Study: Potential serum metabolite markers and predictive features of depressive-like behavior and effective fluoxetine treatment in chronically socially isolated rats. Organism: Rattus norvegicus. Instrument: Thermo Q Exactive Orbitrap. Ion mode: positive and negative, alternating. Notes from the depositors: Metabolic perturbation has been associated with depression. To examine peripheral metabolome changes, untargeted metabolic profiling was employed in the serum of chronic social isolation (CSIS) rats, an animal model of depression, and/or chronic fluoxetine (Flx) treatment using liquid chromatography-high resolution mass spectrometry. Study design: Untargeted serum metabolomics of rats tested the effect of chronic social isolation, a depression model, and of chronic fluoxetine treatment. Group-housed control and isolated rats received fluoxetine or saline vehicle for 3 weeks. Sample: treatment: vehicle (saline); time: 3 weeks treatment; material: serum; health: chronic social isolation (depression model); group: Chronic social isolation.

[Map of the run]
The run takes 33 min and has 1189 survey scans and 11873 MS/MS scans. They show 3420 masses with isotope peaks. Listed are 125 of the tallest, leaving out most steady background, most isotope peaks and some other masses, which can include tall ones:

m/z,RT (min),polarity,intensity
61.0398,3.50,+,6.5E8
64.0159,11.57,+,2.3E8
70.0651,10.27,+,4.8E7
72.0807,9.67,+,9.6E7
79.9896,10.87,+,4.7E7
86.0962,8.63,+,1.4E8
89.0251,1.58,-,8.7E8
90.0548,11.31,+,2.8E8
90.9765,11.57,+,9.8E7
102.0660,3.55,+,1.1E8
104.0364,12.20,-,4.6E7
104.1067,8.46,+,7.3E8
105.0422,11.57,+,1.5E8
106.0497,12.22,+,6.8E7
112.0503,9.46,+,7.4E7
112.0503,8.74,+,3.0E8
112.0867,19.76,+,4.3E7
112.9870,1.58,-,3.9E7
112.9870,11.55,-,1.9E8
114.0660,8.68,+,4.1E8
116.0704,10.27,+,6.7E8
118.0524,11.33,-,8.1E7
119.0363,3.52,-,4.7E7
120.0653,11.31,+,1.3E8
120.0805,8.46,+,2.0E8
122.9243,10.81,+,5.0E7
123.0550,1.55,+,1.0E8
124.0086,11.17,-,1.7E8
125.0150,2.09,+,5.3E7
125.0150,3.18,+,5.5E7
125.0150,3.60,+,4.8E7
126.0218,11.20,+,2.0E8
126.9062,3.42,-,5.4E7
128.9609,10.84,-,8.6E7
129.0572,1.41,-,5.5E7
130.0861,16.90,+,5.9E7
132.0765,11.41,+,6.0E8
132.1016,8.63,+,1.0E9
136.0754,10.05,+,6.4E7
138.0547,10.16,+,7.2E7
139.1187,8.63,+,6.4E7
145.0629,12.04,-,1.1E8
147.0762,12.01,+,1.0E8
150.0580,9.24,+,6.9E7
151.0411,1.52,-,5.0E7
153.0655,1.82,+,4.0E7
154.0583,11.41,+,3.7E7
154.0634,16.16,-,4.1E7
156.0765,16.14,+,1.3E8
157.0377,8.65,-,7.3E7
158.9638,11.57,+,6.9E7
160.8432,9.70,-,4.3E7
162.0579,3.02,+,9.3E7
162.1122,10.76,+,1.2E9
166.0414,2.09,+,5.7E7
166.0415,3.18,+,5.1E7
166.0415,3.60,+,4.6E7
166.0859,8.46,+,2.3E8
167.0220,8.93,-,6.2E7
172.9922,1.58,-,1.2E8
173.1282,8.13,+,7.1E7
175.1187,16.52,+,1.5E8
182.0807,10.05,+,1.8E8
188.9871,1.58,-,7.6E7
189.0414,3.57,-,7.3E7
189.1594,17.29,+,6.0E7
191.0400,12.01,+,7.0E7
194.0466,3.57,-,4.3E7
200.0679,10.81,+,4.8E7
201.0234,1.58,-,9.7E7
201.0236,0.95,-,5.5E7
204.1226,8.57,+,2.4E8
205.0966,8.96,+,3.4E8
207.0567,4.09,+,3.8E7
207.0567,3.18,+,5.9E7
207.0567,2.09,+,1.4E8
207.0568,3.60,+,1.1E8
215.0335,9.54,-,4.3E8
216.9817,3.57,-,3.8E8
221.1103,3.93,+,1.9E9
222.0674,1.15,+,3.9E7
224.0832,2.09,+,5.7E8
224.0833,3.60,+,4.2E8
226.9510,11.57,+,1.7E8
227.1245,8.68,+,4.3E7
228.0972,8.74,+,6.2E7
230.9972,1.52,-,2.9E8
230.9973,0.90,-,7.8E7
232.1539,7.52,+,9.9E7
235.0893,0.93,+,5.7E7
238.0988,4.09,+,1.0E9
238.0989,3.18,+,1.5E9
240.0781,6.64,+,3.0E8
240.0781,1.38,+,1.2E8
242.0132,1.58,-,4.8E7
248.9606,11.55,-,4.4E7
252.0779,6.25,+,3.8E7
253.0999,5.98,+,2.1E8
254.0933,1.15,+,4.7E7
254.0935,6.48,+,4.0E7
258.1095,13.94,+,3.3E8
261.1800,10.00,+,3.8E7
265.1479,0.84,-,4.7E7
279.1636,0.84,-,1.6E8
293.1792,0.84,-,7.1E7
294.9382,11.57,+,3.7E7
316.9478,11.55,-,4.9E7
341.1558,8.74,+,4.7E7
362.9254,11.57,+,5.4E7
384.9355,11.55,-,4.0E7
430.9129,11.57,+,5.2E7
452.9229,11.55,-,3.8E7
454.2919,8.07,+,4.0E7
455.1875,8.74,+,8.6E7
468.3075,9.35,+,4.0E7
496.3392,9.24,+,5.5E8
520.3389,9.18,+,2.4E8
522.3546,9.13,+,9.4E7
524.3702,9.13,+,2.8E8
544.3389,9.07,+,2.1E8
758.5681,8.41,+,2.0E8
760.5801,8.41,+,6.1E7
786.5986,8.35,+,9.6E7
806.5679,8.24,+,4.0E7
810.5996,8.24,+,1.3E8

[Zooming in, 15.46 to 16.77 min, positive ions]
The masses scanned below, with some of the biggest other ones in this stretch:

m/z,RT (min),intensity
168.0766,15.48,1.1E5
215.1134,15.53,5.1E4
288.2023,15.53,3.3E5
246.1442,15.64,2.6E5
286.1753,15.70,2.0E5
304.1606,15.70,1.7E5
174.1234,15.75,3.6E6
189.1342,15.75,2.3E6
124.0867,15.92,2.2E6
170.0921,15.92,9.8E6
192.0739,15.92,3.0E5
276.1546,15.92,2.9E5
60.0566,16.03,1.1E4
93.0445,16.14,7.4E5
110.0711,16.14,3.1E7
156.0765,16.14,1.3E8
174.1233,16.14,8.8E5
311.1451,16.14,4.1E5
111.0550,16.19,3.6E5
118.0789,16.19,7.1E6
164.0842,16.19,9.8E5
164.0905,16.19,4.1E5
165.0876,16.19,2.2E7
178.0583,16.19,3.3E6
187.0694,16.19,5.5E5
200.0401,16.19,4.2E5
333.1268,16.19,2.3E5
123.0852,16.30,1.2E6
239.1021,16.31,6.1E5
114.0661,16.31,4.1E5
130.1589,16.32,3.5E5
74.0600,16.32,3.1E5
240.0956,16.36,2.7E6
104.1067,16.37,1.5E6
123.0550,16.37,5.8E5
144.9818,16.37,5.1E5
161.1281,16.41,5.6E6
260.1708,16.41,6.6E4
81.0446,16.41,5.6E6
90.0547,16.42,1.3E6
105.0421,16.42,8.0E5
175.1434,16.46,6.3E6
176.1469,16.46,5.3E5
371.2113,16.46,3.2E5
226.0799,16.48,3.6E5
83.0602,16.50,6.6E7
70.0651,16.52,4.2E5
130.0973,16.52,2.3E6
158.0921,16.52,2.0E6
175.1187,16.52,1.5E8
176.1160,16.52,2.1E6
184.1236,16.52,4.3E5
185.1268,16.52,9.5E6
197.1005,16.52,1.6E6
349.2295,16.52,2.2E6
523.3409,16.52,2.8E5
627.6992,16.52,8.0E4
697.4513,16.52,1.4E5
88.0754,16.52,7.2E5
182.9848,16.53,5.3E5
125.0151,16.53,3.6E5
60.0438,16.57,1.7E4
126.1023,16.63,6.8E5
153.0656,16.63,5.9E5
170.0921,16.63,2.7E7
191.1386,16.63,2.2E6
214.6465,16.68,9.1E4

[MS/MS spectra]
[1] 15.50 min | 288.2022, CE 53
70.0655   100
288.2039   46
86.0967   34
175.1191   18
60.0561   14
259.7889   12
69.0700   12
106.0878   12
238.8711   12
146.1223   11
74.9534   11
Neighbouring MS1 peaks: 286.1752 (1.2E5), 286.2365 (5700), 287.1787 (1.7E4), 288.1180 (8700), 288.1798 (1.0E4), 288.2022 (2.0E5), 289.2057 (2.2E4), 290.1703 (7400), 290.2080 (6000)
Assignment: Likely formula C12H25N5O3 ([M+H]+, ion C12H26N5O3+). (p = 0.96). Class: Carboxylic acids and derivatives.
Fragment ions:
288.2039 C12H26N5O3+ (precursor)
175.1191 C6H15N4O2+
86.0967 C5H12N+
70.0655 C4H8N+
69.0700 C5H9+

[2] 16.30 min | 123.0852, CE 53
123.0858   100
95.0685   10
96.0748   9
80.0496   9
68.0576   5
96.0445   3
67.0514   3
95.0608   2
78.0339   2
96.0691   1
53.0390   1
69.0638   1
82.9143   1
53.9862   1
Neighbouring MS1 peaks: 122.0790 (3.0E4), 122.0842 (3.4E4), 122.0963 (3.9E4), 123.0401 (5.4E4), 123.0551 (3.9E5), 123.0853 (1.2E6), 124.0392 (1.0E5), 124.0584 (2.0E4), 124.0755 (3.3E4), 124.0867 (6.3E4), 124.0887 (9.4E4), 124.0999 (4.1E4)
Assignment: Precursor loses HCN to 96.0748.

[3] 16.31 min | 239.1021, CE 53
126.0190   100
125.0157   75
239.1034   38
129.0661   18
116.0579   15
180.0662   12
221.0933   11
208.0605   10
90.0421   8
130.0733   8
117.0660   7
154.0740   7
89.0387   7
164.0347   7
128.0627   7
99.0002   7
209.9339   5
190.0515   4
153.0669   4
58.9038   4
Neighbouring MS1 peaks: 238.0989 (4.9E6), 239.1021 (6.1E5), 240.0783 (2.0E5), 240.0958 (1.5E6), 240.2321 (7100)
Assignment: The ion is C13H17ClNO+. What was isolated is the M+1 isotope of that ion.

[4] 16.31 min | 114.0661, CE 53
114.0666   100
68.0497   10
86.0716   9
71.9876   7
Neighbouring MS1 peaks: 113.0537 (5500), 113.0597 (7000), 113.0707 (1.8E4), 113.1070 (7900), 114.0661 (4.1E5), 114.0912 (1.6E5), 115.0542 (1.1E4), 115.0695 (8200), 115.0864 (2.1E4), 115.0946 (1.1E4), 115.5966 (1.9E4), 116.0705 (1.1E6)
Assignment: Likely formula C4H7N3O ([M+H]+, ion C4H8N3O+).

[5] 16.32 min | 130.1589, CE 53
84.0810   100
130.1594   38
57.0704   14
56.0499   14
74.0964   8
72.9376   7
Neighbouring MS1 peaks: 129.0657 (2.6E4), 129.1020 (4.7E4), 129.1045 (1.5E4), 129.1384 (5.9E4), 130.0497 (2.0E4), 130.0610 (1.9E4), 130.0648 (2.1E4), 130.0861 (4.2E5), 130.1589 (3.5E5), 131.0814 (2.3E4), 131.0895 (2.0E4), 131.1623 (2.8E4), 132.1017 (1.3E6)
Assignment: Tentative composition C8H20N+. Some main peaks are unassigned, so the spectrum may be mixed. The spectrum may be mixed.

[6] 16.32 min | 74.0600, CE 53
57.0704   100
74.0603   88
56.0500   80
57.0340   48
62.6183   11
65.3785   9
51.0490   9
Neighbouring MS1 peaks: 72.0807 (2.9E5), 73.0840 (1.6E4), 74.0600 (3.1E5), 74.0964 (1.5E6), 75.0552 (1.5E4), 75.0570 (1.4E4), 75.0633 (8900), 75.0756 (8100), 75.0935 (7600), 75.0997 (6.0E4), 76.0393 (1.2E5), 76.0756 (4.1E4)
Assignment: Likely formula C3H7NO ([M+H]+, ion C3H8NO+). (p = 0.88) The spectrum may be mixed.
Candidates for C3H7NO [M+H]+, with the chance of each:
Aminoacetone, CC(=O)CN, p=0.51
not listed, p=0.49
Fragment ions:
74.0603 C3H8NO+ (precursor)
57.0340 C3H5O+
56.0500 C3H6N+

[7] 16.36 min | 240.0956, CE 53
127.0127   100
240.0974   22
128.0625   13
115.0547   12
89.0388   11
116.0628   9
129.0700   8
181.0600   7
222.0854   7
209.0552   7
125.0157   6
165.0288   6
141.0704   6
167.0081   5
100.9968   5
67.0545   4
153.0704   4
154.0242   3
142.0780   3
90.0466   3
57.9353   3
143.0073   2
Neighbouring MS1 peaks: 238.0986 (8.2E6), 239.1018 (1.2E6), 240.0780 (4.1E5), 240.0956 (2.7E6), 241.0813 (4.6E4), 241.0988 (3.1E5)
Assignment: The ion is C13H17ClNO+. What was isolated is the M+2 isotope of that ion.

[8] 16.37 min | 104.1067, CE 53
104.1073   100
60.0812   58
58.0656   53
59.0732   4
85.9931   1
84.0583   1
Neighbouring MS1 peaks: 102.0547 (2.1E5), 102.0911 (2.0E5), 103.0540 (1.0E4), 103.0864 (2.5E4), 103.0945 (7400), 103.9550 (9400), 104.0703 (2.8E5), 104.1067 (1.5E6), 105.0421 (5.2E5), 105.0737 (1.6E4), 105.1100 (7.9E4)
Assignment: [M]+ of C5H14NO; best candidate, uncertain: Choline, C[N+](C)(C)CCO. (p = 0.59).
Candidates for C5H14NO [M]+, with the chance of each:
Choline, C[N+](C)(C)CCO, p=0.59
not listed, p=0.41
Fragment ions:
104.1073 C5H14NO+ (precursor)
60.0812 C3H10N+
58.0656 C3H8N+

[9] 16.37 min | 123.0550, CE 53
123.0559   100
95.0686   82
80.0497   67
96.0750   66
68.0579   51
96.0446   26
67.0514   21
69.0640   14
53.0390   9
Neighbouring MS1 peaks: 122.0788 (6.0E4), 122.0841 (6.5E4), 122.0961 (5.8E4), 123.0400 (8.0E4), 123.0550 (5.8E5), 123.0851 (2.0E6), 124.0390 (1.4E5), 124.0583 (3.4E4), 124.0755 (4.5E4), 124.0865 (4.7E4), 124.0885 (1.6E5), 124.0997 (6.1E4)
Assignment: The ion is C6H7N2O+. The spectrum may be mixed.

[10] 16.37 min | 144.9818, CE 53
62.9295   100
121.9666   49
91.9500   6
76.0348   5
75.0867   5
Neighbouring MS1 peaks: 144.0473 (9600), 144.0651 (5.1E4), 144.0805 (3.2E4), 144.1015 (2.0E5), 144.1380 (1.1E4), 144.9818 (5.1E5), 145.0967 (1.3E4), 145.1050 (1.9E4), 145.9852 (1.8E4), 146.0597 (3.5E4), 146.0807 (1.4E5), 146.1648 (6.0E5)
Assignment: Reads as inorganic or metal-containing ion. (p = 0.65)

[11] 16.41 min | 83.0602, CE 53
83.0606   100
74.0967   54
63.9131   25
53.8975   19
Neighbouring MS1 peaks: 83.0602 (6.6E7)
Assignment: Tentative composition C4H7N2+.

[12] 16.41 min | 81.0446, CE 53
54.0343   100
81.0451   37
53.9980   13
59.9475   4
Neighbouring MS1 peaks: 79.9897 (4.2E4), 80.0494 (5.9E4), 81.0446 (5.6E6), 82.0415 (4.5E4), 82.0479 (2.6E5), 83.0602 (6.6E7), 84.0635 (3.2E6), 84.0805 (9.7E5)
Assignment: Likely formula C4H4N2 ([M+H]+, ion C4H5N2+). (p = 0.80).
Candidates for C4H4N2 [M+H]+, with the chance of each:
Pyrimidine, c1cncnc1, p=0.07
Pyrazine, c1cnccn1, p=0.07
Pyridazine, c1ccnnc1, p=0.03
not listed, p=0.83
Fragment ions:
81.0451 C4H5N2+ (precursor)
54.0343 C3H4N+

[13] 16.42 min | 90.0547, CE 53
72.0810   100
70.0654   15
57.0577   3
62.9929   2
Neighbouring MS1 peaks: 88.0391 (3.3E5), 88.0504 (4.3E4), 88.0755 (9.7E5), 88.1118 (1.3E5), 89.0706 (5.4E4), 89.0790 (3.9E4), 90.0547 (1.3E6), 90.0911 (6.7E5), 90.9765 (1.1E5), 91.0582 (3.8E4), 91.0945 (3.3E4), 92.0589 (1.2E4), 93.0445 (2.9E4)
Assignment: Tentative composition C3H8NO2+. Some main peaks are unassigned, so the spectrum may be mixed.

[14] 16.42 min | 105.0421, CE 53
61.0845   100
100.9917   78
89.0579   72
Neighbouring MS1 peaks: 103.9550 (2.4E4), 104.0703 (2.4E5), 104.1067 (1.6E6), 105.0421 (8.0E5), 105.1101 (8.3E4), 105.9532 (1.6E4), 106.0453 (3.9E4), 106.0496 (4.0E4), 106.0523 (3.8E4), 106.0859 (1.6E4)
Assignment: Tentative composition C4H6N2Na+. A better scan would help confirm this.

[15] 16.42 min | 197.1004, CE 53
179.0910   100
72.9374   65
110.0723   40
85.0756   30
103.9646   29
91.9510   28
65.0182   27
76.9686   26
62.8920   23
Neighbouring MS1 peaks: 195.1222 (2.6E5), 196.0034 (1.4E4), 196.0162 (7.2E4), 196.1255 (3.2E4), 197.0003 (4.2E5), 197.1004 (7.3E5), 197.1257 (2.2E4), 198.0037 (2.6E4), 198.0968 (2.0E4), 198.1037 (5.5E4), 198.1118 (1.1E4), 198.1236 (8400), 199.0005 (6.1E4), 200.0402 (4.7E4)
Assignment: The ion is C6H14N4NaO2+. A better scan would help confirm this. Some main peaks are unassigned, so the spectrum may be mixed.

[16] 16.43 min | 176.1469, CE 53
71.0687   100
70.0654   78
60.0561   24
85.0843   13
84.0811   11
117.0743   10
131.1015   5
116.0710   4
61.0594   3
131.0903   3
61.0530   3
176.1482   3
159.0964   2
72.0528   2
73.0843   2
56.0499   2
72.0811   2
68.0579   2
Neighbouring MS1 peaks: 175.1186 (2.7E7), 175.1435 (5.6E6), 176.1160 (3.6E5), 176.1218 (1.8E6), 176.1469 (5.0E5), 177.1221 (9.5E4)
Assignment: The ion is C8H19N2O2+. What was isolated is the M+1 isotope of that ion. The spectrum may be mixed.

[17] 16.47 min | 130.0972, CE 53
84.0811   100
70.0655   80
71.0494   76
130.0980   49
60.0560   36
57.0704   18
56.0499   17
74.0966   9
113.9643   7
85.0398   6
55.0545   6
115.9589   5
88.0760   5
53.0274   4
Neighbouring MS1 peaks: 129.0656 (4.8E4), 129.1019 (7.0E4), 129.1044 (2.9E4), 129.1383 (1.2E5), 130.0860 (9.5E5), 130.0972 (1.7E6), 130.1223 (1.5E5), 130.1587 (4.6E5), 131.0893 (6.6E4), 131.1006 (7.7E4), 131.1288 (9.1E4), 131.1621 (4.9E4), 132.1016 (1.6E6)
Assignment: The ion is C5H12N3O+. (p = 1.00).
Candidates for C5H11N3O [M+H]+, with the chance of each:
4-guanidinobutanal, N=C(N)NCCCC=O, p=0.17
2-hydroxypyrrolidine-1-carboximidamide, N=C(N)N1CCCC1O, p=0.04
not listed, p=0.79
Fragment ions:
130.0980 C5H12N3O+ (precursor)
88.0760 C4H10NO+
85.0398 C3H5N2O+
74.0966 C4H12N+
71.0494 C4H7O+
70.0655 C4H8N+
57.0704 C4H9+
56.0499 C3H6N+
55.0545 C4H7+

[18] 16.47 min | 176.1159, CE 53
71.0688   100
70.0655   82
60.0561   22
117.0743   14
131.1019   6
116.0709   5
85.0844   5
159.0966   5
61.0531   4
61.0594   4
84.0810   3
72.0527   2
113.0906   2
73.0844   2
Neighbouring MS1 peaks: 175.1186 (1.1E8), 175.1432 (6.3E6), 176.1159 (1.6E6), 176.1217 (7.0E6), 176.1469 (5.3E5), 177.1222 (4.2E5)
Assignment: No confident match or formula. The spectrum may be mixed.

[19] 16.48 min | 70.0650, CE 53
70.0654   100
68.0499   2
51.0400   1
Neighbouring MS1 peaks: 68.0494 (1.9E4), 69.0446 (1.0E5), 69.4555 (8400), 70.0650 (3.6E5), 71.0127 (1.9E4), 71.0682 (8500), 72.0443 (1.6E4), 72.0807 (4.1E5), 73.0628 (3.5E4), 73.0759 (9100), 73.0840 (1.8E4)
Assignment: The ion is C4H8N+. A better scan would help confirm this.

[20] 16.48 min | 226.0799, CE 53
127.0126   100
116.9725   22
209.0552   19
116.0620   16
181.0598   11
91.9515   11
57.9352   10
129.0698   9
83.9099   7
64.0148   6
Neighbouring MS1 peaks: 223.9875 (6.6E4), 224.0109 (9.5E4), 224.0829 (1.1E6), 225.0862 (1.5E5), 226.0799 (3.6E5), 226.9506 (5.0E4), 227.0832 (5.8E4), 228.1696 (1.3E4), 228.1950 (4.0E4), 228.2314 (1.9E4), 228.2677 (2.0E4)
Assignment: Tentative composition C12H15ClNO+. What was isolated is the M+2 isotope of that ion.

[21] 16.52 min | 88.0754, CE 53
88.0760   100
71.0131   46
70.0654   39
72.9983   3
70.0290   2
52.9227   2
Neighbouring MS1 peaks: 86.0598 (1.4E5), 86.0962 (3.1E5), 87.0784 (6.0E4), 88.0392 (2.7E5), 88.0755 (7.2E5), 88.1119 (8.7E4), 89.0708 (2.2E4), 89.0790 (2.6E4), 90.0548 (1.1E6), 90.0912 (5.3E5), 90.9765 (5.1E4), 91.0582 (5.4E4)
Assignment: Likely formula C4H9NO ([M+H]+, ion C4H10NO+).

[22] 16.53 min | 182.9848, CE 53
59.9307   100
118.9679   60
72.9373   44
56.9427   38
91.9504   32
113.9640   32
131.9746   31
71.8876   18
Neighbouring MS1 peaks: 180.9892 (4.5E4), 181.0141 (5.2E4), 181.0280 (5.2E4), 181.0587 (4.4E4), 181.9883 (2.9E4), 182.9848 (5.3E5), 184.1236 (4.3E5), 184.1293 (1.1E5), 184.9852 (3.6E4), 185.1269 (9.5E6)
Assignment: Reads as inorganic or metal-containing ion. (p = 0.80)

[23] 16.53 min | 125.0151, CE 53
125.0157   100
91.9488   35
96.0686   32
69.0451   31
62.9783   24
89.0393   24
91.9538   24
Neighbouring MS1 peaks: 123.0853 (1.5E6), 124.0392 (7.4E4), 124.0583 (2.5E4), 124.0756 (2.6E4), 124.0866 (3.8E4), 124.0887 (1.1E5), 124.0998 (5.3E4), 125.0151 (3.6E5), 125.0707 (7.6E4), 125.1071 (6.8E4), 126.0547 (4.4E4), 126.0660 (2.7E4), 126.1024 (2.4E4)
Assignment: The ion is C7H6Cl+. A better scan would help confirm this.

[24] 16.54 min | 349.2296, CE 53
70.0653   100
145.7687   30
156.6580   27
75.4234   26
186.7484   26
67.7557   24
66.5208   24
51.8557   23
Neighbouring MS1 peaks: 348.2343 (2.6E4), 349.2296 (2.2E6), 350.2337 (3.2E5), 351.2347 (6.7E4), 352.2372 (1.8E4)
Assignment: Appears at about the same time as scan 15, and the two masses fit one molecule, C6H14N4O2, as [M+Na]+ there and [2M+H]+ here. The ion is then C12H29N8O4+.

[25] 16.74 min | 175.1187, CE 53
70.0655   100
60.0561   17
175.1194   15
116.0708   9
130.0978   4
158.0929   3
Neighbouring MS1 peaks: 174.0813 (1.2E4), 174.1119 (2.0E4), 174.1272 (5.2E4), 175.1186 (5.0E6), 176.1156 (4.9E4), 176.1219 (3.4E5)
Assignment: This mass peaks at the same time as that of scan 15, and together they fit one molecule, C6H14N4O2, as [M+Na]+ there and [M+H]+ here. Putatively Arginine (C6H14N4O2, [M+H]+): C(CCNC(=N)N)C(N)C(=O)O.
Fragment ions:
175.1194 C6H15N4O2+ (precursor)
130.0978 C5H12N3O+
116.0708 C5H10NO2+ (piece *CCCC(N)C(=O)O)
70.0655 C4H8N+

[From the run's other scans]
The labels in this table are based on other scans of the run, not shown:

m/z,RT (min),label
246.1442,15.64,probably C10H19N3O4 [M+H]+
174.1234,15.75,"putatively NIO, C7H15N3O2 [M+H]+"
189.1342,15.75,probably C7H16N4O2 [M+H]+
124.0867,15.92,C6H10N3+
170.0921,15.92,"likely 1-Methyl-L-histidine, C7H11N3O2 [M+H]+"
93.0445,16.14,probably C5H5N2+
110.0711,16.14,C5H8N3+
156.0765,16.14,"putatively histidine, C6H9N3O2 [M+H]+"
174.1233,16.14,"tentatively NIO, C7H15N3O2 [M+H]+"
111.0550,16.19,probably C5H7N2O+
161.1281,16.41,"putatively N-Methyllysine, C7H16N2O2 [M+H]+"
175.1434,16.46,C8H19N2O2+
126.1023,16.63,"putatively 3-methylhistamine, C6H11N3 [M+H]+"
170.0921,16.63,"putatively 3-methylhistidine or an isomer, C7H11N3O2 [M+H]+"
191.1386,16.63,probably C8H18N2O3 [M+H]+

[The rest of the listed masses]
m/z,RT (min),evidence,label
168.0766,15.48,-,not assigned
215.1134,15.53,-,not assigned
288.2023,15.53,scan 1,probably C12H25N5O3 [M+H]+
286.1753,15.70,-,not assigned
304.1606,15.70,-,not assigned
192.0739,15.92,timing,probably [M+Na]+ of the molecule that gives 170.0921 (likely 1-Methyl-L-histidine)
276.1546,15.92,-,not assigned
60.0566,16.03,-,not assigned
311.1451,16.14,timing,probably [2M+H]+ of the molecule that gives 156.0765 (putatively histidine)
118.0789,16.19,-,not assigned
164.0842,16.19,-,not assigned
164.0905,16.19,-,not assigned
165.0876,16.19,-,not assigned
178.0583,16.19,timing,probably [M+Na]+ of the molecule that gives 156.0765 (putatively histidine)
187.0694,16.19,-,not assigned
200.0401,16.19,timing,probably [M+2Na-H]+ of the molecule that gives 156.0765 (putatively histidine)
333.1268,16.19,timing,probably [2M+Na]+ of the molecule that gives 156.0765 (putatively histidine)
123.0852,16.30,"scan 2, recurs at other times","not assigned (perhaps background, or a peak's tail)"
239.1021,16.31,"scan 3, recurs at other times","perhaps an isotope peak of C13H17ClNO+ (perhaps background, or a peak's tail)"
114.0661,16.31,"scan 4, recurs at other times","probably C4H7N3O [M+H]+ (perhaps background, or a peak's tail)"
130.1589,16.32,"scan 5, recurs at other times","tentatively C8H20N+ (the spectrum may be mixed) (perhaps background, or a peak's tail)"
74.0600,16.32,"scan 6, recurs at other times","probably C3H7NO [M+H]+ (the spectrum may be mixed) (perhaps background, or a peak's tail)"
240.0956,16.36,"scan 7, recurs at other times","perhaps an isotope peak of C13H17ClNO+ (perhaps background, or a peak's tail)"
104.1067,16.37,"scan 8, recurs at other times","tentatively Choline, C5H14NO [M]+ (perhaps background, or a peak's tail)"
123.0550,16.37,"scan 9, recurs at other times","probably C6H7N2O+ (the spectrum may be mixed) (perhaps background, or a peak's tail)"
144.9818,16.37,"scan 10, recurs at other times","probably an inorganic or metal-containing ion (perhaps background, or a peak's tail)"
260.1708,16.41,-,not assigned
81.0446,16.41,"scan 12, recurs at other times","probably C4H4N2 [M+H]+ (perhaps background, or a peak's tail)"
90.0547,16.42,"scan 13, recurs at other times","tentatively C3H8NO2+ (the spectrum may be mixed) (perhaps background, or a peak's tail)"
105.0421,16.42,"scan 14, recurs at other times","tentatively C4H6N2Na+ (perhaps background, or a peak's tail)"
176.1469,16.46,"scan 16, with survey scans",probably an isotope peak of 175.1434
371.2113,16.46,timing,probably [2M+Na]+ of the molecule that gives 175.1187 (putatively Arginine)
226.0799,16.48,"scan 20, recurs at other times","perhaps an isotope peak of C12H15ClNO+ (perhaps background, or a peak's tail)"
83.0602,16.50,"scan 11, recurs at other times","tentatively C4H7N2+ (perhaps background, or a peak's tail)"
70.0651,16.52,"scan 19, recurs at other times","probably C4H8N+ (perhaps background, or a peak's tail)"
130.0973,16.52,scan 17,C5H12N3O+
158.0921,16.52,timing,probably [M+H-NH3]+ of the molecule that gives 175.1187 (putatively Arginine)
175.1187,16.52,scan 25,"putatively Arginine, C6H14N4O2 [M+H]+"
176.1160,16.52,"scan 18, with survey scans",probably an isotope peak of 175.1187
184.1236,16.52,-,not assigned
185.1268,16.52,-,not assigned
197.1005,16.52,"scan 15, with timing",probably [M+Na]+ of the molecule that gives 175.1187 (putatively Arginine)
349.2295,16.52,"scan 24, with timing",probably [2M+H]+ of the molecule that gives 175.1187 (putatively Arginine)
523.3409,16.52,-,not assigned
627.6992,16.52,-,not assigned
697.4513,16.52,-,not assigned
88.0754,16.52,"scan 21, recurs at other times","probably C4H9NO [M+H]+ (perhaps background, or a peak's tail)"
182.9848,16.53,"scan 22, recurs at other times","probably an inorganic or metal-containing ion (perhaps background, or a peak's tail)"
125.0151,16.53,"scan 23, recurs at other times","probably C7H6Cl+ (perhaps background, or a peak's tail)"
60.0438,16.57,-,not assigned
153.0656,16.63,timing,probably [M+H-NH3]+ of the molecule that gives 170.0921 (putatively 3-methylhistidine or an isomer)
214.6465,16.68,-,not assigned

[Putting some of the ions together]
- At 15.92 min, 2 masses probably come from one molecule, likely 1-Methyl-L-histidine (C7H11N3O2): 170.0921 [M+H]+ and 192.0739 [M+Na]+.
- At 16.14 min, 5 masses probably come from one molecule, putatively histidine (C6H9N3O2): 156.0765 [M+H]+, 178.0583 [M+Na]+, 200.0401 [M+2Na-H]+, 311.1451 [2M+H]+ and 333.1268 [2M+Na]+.
- At 16.52 min, 5 masses probably come from one molecule, putatively Arginine (C6H14N4O2): 175.1187 [M+H]+, 197.1005 [M+Na]+, 349.2295 [2M+H]+, 371.2113 [2M+Na]+ and 158.0921 [M+H-NH3]+.
- At 16.63 min, 2 masses probably come from one molecule, putatively 3-methylhistidine or an isomer (C7H11N3O2): 170.0921 [M+H]+ and 153.0656 [M+H-NH3]+.